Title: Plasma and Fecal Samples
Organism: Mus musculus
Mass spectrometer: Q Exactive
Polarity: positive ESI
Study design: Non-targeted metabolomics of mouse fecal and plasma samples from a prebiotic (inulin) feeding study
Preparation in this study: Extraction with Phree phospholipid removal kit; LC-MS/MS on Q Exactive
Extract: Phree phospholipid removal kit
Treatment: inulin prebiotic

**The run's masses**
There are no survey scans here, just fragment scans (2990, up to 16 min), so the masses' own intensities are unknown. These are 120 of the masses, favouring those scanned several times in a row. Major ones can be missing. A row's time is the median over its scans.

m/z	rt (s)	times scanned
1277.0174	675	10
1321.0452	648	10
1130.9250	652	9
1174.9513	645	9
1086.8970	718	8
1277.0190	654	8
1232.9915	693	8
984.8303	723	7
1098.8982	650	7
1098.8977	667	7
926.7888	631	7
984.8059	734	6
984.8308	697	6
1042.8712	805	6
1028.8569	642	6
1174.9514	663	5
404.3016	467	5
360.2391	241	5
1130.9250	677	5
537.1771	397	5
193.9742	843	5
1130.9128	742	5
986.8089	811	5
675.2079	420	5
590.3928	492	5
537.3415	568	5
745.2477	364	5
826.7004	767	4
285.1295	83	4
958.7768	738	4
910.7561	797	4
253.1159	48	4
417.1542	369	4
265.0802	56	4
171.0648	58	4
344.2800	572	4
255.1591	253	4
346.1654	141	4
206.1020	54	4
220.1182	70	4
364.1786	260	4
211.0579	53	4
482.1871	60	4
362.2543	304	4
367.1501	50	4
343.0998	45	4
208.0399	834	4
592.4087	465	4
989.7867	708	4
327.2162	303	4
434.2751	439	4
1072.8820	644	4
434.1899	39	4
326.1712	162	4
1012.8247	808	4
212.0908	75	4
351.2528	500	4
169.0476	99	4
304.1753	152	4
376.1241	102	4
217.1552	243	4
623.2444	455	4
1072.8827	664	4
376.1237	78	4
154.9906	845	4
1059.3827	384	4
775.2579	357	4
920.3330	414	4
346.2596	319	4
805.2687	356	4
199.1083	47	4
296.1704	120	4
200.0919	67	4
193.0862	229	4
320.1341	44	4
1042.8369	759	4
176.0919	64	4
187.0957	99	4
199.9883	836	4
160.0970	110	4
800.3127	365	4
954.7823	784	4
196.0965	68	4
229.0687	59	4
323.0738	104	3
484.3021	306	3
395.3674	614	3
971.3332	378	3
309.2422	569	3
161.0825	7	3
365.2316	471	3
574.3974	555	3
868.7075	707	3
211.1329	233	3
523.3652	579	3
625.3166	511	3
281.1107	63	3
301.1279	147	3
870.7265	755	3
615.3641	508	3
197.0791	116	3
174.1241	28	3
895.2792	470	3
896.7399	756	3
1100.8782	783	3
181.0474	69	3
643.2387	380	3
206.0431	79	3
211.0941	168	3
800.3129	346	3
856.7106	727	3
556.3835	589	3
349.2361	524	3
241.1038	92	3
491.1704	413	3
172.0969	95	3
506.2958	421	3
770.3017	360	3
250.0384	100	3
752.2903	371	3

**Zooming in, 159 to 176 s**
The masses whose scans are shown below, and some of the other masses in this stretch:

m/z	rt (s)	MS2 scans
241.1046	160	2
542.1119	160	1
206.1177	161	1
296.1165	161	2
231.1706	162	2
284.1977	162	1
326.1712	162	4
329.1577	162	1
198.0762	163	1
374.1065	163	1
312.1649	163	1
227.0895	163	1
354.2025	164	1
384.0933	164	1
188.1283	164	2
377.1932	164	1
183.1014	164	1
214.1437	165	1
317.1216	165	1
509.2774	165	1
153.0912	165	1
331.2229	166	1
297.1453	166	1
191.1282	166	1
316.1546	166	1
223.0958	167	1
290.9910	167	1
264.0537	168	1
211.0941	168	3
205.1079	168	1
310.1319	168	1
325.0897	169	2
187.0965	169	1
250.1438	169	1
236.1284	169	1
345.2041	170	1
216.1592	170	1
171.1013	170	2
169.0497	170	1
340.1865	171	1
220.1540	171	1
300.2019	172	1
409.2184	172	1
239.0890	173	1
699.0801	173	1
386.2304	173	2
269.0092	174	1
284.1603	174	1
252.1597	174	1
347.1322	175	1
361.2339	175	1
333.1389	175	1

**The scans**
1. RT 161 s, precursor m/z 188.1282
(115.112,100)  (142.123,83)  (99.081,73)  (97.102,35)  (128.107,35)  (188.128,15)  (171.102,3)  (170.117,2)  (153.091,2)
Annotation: Likely 2-amino-4-oxononanoic acid, CCCCCC(=O)CC(N)C(=O)O (C9H17NO3, [M+H]+).
Possible structures for C9H17NO3 [M+H]+ (probability): 2-amino-4-oxononanoic acid, CCCCCC(=O)CC(N)C(=O)O, p=0.72; something else, p=0.28
Peak formulas, by exact mass: 97.102 C7H13+ (C2H5NO3 lost); 99.081 C6H11O+ from *C(=O)CCCCC; 115.112 C7H15O+ from *CC(=O)CCCCC; 128.107 C7H14NO+ (C2H4O2 lost); 142.123 C8H16NO+ (CH2O2 lost); 188.128 precursor

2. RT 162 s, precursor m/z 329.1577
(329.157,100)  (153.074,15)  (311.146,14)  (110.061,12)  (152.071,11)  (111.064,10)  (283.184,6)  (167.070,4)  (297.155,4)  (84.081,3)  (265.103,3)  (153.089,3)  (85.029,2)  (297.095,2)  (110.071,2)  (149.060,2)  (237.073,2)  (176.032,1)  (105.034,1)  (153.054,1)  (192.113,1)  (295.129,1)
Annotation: By mass alone: 152.071 C8H10NO2+, 110.071 C5H8N3+, 110.061 C6H8NO+, 85.029 C4H5O2+, 84.081 C5H10N+. Often a marker: 84.081 (lysine or pipecolate immonium); isomers are possible. Tentative formulas, best first: C12H21N6O5+ 0.27.

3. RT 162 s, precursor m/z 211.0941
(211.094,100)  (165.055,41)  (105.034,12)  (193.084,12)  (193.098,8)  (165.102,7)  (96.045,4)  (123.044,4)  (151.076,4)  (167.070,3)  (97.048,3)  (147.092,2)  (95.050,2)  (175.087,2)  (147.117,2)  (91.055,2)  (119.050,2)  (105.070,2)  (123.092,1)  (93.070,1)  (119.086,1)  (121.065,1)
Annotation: Likely formula C9H16O4 ([M+Na]+, ion C9H16NaO4+).

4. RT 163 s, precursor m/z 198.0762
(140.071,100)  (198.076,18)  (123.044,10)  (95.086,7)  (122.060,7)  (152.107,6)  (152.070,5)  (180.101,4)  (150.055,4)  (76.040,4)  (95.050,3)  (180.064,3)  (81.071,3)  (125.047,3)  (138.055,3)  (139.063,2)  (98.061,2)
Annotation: Composition C9H12NO4+; not identified further.
Peak formulas, by exact mass: 95.086 C7H11+; 122.060 C7H8NO+ (C2H4O3 lost); 123.044 C7H7O2+ (C2H5NO2 lost); 140.071 C7H10NO2+ (C2H2O2 lost); 150.055 C8H8NO2+ (CH4O2 lost); 152.070 C8H10NO2+ (CH2O2 lost); 198.076 precursor

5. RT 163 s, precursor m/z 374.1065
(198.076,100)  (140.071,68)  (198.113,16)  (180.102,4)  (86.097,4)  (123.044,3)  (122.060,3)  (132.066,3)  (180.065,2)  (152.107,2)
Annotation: Likely formula C15H19NO10 ([M+H]+, ion C15H20NO10+).
Peak formulas, by exact mass: 140.071 C7H10NO2+; 198.076 C9H12NO4+; 198.113 C10H16NO3+

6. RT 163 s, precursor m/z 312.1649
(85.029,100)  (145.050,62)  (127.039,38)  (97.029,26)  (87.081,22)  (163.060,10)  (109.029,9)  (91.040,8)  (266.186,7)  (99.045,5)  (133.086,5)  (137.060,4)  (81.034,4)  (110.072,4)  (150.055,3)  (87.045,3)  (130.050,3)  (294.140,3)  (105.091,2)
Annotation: Likely formula C12H22O8 ([M+NH4]+, ion C12H26NO8+).
Peak formulas, by exact mass: 85.029 C4H5O2+; 87.081 C5H11O+; 91.040 C3H7O3+; 97.029 C5H5O2+; 99.045 C5H7O2+; 109.029 C6H5O2+; 127.039 C6H7O3+; 133.086 C6H13O3+; 137.060 C8H9O2+; 145.050 C6H9O4+; 163.060 C6H11O5+

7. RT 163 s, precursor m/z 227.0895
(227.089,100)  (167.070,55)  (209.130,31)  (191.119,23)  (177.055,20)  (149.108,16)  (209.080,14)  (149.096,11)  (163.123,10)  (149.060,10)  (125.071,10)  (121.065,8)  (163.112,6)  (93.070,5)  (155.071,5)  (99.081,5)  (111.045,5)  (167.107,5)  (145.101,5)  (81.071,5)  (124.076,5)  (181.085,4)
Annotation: Best ion formula, uncertain: C9H16NaO5+. Another ion of the same compound would help confirm this.

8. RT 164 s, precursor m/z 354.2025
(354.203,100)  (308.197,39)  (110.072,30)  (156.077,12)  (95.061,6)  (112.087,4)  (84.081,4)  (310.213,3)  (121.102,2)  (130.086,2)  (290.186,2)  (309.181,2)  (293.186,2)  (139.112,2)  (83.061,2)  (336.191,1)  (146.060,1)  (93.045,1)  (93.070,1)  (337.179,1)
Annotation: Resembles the [M+H]+ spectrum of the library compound (CCCCCCCCC(=O)NC(Cc1c[nH]cn1)C(=O)O, m/z 296.1969); the precursor differs by +C2H2O2. Ion C17H28N3O5+, neutral C17H27N3O5. The formula is firmer than the structure.
Peak formulas, by exact mass: 83.061 C4H7N2+; 84.081 C5H10N+; 93.045 C5H5N2+; 95.061 C5H7N2+; 110.072 C5H8N3+; 112.087 C5H10N3+; 130.086 C6H12NO2+; 156.077 C6H10N3O2+; 290.186 C16H24N3O2+ (CH2O2 + H2O lost); 293.186 C16H25N2O3+ (CH3NO2 lost); 308.197 C16H26N3O3+ (CH2O2 lost); 309.181 C16H25N2O4+ (CH3NO lost); 310.213 C16H28N3O3+ (CO2 lost); 354.203 precursor

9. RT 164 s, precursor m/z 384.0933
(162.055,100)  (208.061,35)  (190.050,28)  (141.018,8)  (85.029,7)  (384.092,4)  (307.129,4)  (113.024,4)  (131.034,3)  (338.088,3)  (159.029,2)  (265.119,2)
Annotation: Likely formula C16H17NO10 ([M+H]+, ion C16H18NO10+).
Peak formulas, by exact mass: 85.029 C4H5O2+; 113.024 C5H5O3+; 141.018 C6H5O4+; 162.055 C9H8NO2+; 190.050 C10H8NO3+; 208.061 C10H10NO4+; 384.092 precursor

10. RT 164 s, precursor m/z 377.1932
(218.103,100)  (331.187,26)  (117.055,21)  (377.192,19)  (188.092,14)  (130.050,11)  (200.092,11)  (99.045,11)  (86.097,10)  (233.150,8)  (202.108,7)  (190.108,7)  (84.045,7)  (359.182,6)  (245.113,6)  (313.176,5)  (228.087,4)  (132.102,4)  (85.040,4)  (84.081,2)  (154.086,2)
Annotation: Likely formula C16H28N2O8 ([M+H]+, ion C16H29N2O8+).
Peak formulas, by exact mass: 84.045 C4H6NO+; 86.097 C5H12N+; 99.045 C5H7O2+; 117.055 C5H9O3+; 130.050 C5H8NO3+; 188.092 C8H14NO4+; 190.108 C8H16NO4+; 200.092 C9H14NO4+; 202.108 C9H16NO4+; 218.103 C9H16NO5+; 228.087 C10H14NO5+; 233.150 C10H21N2O4+; 245.113 C10H17N2O5+; 313.176 C15H25N2O5+ (CH2O2 + H2O lost); 331.187 C15H27N2O6+ (CH2O2 lost); 359.182 C16H27N2O7+ (H2O lost); 377.192 precursor

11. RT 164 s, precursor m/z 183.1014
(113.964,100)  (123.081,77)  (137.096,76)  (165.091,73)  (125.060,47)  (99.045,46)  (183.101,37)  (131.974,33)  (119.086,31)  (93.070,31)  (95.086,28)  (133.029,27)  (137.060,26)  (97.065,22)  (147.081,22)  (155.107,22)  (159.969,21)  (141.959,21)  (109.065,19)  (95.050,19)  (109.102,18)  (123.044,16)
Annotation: Likely formula C10H14O3 ([M+H]+, ion C10H15O3+).
Peak formulas, by exact mass: 93.070 C7H9+ (C3H6O3 lost); 95.050 C6H7O+ (C4H8O2 lost); 95.086 C7H11+ (C3H4O3 lost); 97.065 C6H9O+ (C4H6O2 lost); 99.045 C5H7O2+ (C5H8O lost); 109.065 C7H9O+ (C3H6O2 lost); 109.102 C8H13+ (C2H2O3 lost); 119.086 C9H11+ (CH2O2 + H2O lost); 123.044 C7H7O2+ (C3H8O lost); 123.081 C8H11O+ (C2H4O2 lost); 125.060 C7H9O2+ (C3H6O lost); 137.060 C8H9O2+ (C2H6O lost); 137.096 C9H13O+ (CH2O2 lost); 147.081 C10H11O+ (2 H2O lost); 155.107 C9H15O2+ (CO lost); 165.091 C10H13O2+ (H2O lost); 183.101 precursor

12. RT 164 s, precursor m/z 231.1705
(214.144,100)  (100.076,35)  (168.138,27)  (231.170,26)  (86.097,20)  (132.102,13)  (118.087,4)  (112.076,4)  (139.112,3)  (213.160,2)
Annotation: Tentatively 2-(5-aminopentanoylamino)-4-methylpentanoic acid, CC(C)CC(NC(=O)CCCCN)C(=O)O or a related isomer (C11H22N2O3, [M+H]+).
Peak formulas, by exact mass: 86.097 C5H12N+; 100.076 C5H10NO+; 112.076 C6H10NO+; 118.087 C5H12NO2+; 132.102 C6H14NO2+ (C5H9NO lost); 168.138 C10H18NO+ (CH5NO2 lost); 214.144 C11H20NO3+ (NH3 lost); 231.170 precursor

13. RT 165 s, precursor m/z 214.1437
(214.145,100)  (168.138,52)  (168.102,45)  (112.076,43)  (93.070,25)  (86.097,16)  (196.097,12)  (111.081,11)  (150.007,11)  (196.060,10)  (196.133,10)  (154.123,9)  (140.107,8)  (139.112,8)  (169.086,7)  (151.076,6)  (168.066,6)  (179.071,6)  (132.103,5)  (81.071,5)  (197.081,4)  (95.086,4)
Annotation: Comes out with scan 12, and together they fit one molecule, C11H22N2O3, as [M+H]+ there and [M+H-NH3]+ here. So this ion is probably C11H20NO3+.
Peak formulas, by exact mass: 81.071 C6H9+; 86.097 C5H12N+; 93.070 C7H9+; 95.086 C7H11+; 111.081 C7H11O+; 112.076 C6H10NO+; 132.103 C6H14NO2+ (C5H6O lost); 139.112 C9H15O+ (C2H5NO2 lost); 140.107 C8H14NO+ (C3H6O2 lost); 151.076 C9H11O2+; 154.123 C9H16NO+ (C2H4O2 lost); 168.102 C9H14NO2+ (C2H6O lost); 168.138 C10H18NO+ (CH2O2 lost); 169.086 C9H13O3+ (C2H7N lost); 196.133 C11H18NO2+ (H2O lost); 214.145 precursor

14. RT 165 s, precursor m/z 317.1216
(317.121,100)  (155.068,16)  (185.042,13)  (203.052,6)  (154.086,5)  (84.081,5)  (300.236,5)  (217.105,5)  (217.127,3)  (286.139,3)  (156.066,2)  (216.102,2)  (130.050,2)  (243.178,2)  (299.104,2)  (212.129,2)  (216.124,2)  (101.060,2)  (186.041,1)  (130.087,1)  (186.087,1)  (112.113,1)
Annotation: Mass differences fit C6H10O5 to 155.068. By mass alone: 156.066 C7H10NO3+, 154.086 C8H12NO2+, 130.087 C6H12NO2+, 130.050 C5H8NO3+, 112.113 C7H14N+, 101.060 C5H9O2+, 84.081 C5H10N+. Often a marker: 84.081 (lysine or pipecolate immonium); isomers are possible.

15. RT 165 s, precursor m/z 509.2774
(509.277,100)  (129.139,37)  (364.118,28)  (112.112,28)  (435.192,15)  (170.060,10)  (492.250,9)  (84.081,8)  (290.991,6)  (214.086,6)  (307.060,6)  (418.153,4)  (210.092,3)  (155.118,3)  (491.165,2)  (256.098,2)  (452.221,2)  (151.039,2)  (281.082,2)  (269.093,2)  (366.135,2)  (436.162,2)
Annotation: Likely formula C28H36N4O5 ([M+H]+, ion C28H37N4O5+).
Peak formulas, by exact mass: 84.081 C5H10N+; 112.112 C7H14N+; 129.139 C7H17N2+; 151.039 C8H7O3+; 155.118 C8H15N2O+; 170.060 C11H8NO+; 210.092 C14H12NO+; 214.086 C13H12NO2+; 256.098 C15H14NO3+; 269.093 C15H13N2O3+; 281.082 C17H13O4+; 307.060 C18H11O5+; 364.118 C21H18NO5+; 366.135 C21H20NO5+; 435.192 C25H27N2O5+ (C3H10N2 lost); 492.250 C28H34N3O5+ (NH3 lost); 509.277 precursor

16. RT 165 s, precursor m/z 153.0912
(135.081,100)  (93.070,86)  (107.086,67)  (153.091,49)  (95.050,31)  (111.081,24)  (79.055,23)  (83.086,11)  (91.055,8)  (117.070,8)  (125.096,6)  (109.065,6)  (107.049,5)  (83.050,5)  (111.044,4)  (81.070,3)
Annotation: Composition C9H13O2+; not identified further.
Peak formulas, by exact mass: 79.055 C6H7+ (C3H6O2 lost); 83.050 C5H7O+ (C4H6O lost); 83.086 C6H11+ (C3H2O2 lost); 91.055 C7H7+ (C2H6O2 lost); 93.070 C7H9+ (C2H4O2 lost); 95.050 C6H7O+ (C3H6O lost); 107.049 C7H7O+ (C2H6O lost); 107.086 C8H11+ (CH2O2 lost); 109.065 C7H9O+ (C2H4O lost); 111.081 C7H11O+ (C2H2O lost); 117.070 C9H9+ (2 H2O lost); 125.096 C8H13O+ (CO lost); 135.081 C9H11O+ (H2O lost); 153.091 precursor

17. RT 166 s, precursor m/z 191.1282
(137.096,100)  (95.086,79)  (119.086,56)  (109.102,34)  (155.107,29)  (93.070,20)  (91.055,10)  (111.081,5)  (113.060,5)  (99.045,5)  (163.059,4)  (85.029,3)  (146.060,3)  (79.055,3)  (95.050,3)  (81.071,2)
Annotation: Likely formula C9H18O4 ([M+H]+, ion C9H19O4+).
Peak formulas, by exact mass: 91.055 C7H7+; 93.070 C7H9+; 95.086 C7H11+; 99.045 C5H7O2+; 109.102 C8H13+; 111.081 C7H11O+; 113.060 C6H9O2+; 119.086 C9H11+; 137.096 C9H13O+ (3 H2O lost); 155.107 C9H15O2+ (2 H2O lost)

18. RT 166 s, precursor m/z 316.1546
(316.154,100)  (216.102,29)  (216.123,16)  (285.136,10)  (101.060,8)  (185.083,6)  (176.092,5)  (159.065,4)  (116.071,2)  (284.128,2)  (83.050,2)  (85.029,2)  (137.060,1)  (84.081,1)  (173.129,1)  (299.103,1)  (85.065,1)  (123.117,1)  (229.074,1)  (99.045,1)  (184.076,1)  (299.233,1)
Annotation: Composition C18H22NO4+; not identified further.
Peak formulas, by exact mass: 83.050 C5H7O+; 84.081 C5H10N+; 85.029 C4H5O2+; 101.060 C5H9O2+; 116.071 C5H10NO2+; 137.060 C8H9O2+; 159.065 C7H11O4+; 176.092 C7H14NO4+; 185.083 C12H11NO+•; 216.102 C13H14NO2+; 216.123 C10H18NO4+; 284.128 C17H18NO3+ (CH4O lost); 285.136 C17H19NO3+•; 316.154 precursor

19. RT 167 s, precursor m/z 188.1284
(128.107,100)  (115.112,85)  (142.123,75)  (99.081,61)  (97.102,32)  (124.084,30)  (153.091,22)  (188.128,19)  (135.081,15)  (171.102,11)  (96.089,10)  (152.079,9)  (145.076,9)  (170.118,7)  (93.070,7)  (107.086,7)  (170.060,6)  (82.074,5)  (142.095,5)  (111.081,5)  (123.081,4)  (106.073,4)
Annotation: Likely 2-amino-4-oxononanoic acid, CCCCCC(=O)CC(N)C(=O)O (C9H17NO3, [M+H]+).
Possible structures for C9H17NO3 [M+H]+ (probability): 2-amino-4-oxononanoic acid, CCCCCC(=O)CC(N)C(=O)O, p=0.70; something else, p=0.30
Peak formulas, by exact mass: 93.070 C7H9+; 97.102 C7H13+ (C2H5NO3 lost); 99.081 C6H11O+ from *C(=O)CCCCC; 107.086 C8H11+; 111.081 C7H11O+ (C2H7NO2 lost); 115.112 C7H15O+ from *CC(=O)CCCCC; 123.081 C8H11O+; 128.107 C7H14NO+ (C2H4O2 lost); 135.081 C9H11O+ (2 H2O + NH3 lost); 142.123 C8H16NO+ (CH2O2 lost); 153.091 C9H13O2+ (H2O + NH3 lost); 170.118 C9H16NO2+ (H2O lost); 171.102 C9H15O3+ (NH3 lost); 188.128 precursor

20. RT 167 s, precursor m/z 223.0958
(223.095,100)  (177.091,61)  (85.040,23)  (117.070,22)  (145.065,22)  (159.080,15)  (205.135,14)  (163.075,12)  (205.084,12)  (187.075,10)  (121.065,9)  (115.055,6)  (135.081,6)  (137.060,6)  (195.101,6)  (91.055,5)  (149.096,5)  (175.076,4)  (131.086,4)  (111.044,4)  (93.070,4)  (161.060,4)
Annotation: Mass differences fit H2O to 205.084, CH2O2 to 177.091, C2H4O2 to 163.075, CH2O2 + H2O to 159.080. By mass alone: 149.096 C10H13O+, 135.081 C9H11O+, 131.086 C10H11+, 121.065 C8H9O+, 117.070 C9H9+, 115.055 C9H7+, 111.044 C6H7O2+, 93.070 C7H9+, 91.055 C7H7+, 85.040 C3H5N2O+.

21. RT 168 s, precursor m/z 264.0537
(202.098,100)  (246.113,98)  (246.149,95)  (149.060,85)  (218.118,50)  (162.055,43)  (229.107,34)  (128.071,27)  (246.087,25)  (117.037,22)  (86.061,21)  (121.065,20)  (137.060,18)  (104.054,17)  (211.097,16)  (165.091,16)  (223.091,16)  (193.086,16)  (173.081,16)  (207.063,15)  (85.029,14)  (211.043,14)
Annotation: Best ion formula, uncertain: C9H14NO6S+. Another ion of the same compound would help confirm this.

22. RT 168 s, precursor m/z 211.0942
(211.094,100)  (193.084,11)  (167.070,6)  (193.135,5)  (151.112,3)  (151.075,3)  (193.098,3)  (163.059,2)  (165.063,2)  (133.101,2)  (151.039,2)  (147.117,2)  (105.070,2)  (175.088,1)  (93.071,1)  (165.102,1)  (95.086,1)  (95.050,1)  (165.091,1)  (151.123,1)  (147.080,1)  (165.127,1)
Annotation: Likely formula C9H16O4 ([M+Na]+, ion C9H16NaO4+).

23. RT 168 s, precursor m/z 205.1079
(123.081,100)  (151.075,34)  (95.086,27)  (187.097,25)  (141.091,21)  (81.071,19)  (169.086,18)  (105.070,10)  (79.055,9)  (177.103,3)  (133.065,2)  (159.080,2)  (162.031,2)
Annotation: Likely formula C9H16O5 ([M+H]+, ion C9H17O5+).
Possible structures for C9H16O5 [M+H]+ (probability): 4-hydroxynonanedioic acid, O=C(O)CCCCC(O)CCC(=O)O, p=0.15; 3-hydroxynonanedioic acid, O=C(O)CCCCCC(O)CC(=O)O (in silico), p=0.08; 2-hydroxynonanedioic acid, O=C(O)CCCCCCC(O)C(=O)O, p=0.07; something else, p=0.70
Peak formulas, by exact mass: 79.055 C6H7+; 81.071 C6H9+; 95.086 C7H11+; 105.070 C8H9+; 123.081 C8H11O+; 141.091 C8H13O2+ (CH2O2 + H2O lost); 151.075 C9H11O2+ (3 H2O lost); 169.086 C9H13O3+ (2 H2O lost); 187.097 C9H15O4+ (H2O lost)

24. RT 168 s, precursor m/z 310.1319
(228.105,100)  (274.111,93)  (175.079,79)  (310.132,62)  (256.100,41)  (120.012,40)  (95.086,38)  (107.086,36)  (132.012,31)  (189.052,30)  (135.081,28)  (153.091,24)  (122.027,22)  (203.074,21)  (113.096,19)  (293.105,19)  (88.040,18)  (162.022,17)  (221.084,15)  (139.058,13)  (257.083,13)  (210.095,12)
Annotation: Likely formula C12H23NO6S ([M+H]+, ion C12H24NO6S+). Class: Carboxylic acids and derivatives.
Peak formulas, by exact mass: 88.040 C3H6NO2+; 95.086 C7H11+; 107.086 C8H11+; 113.096 C7H13O+; 120.012 C3H6NO2S+; 122.027 C3H8NO2S+; 132.012 C4H6NO2S+; 135.081 C9H11O+; 139.058 C8H11S+; 153.091 C9H13O2+; 162.022 C5H8NO3S+; 175.079 C8H15O2S+; 203.074 C9H15O3S+; 210.095 C11H16NOS+; 221.084 C9H17O4S+ (C3H7NO2 lost); 228.105 C11H18NO2S+; 256.100 C12H18NO3S+ (3 H2O lost); 274.111 C12H20NO4S+ (2 H2O lost); 293.105 C12H21O6S+ (NH3 lost); 310.132 precursor

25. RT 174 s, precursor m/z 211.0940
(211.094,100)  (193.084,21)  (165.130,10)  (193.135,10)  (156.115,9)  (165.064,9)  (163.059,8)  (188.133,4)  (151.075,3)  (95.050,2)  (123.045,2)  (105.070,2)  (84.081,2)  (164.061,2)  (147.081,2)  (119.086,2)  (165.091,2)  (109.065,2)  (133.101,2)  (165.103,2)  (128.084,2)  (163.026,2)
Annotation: Likely formula C9H16O4 ([M+Na]+, ion C9H16NaO4+).

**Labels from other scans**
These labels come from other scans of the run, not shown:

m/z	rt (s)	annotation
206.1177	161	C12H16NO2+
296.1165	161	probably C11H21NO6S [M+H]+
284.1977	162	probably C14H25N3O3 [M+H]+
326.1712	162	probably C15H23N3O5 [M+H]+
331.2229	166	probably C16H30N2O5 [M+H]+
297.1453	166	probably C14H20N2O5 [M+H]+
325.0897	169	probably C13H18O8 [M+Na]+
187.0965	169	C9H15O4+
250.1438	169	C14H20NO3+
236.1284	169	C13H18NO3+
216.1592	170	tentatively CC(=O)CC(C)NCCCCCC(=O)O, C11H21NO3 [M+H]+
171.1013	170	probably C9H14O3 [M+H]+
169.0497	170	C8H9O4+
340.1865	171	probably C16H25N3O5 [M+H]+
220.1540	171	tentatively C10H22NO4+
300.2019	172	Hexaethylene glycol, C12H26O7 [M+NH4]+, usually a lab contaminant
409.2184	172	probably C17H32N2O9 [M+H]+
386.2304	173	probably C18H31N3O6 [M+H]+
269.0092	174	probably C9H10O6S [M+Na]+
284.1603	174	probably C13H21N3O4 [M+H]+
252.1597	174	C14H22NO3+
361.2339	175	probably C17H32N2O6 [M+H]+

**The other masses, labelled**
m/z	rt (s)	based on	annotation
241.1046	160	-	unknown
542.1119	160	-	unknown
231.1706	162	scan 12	tentatively 2-(5-aminopentanoylamino)-4-methylpentanoic acid or an isomer, C11H22N2O3 [M+H]+
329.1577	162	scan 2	unknown
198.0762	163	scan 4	C9H12NO4+
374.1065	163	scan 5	probably C15H19NO10 [M+H]+
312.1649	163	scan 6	probably C12H22O8 [M+NH4]+
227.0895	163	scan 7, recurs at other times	tentatively C9H16NaO5+ (perhaps background, or a peak's tail)
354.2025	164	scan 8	probably C17H27N3O5 [M+H]+
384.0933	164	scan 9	probably C16H17NO10 [M+H]+
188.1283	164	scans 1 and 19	likely 2-amino-4-oxononanoic acid, C9H17NO3 [M+H]+
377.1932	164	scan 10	probably C16H28N2O8 [M+H]+
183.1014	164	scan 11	probably C10H14O3 [M+H]+
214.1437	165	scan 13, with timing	probably [M+H-NH3]+ of the molecule that gives 231.1706 (C11H22N2O3)
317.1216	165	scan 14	unknown
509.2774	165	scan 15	probably C28H36N4O5 [M+H]+
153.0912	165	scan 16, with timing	probably [M+H-H2O]+ of the molecule that gives 171.1013 (C9H14O3)
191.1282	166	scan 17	probably C9H18O4 [M+H]+
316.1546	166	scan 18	C18H22NO4+
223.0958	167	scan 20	unknown
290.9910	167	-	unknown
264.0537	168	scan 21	tentatively C9H14NO6S+
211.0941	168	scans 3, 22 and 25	probably C9H16O4 [M+Na]+
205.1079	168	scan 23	probably C9H16O5 [M+H]+
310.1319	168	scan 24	probably C12H23NO6S [M+H]+
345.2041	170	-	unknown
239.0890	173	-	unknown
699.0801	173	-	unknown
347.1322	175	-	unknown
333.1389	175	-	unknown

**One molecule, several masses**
- At 162 s, 2 masses probably come from one molecule, tentatively 2-(5-aminopentanoylamino)-4-methylpentanoic acid or an isomer (C11H22N2O3): 231.1706 [M+H]+ and 214.1437 [M+H-NH3]+.
- At 170 s, 2 masses probably come from one molecule, C9H14O3: 171.1013 [M+H]+ and 153.0912 [M+H-H2O]+.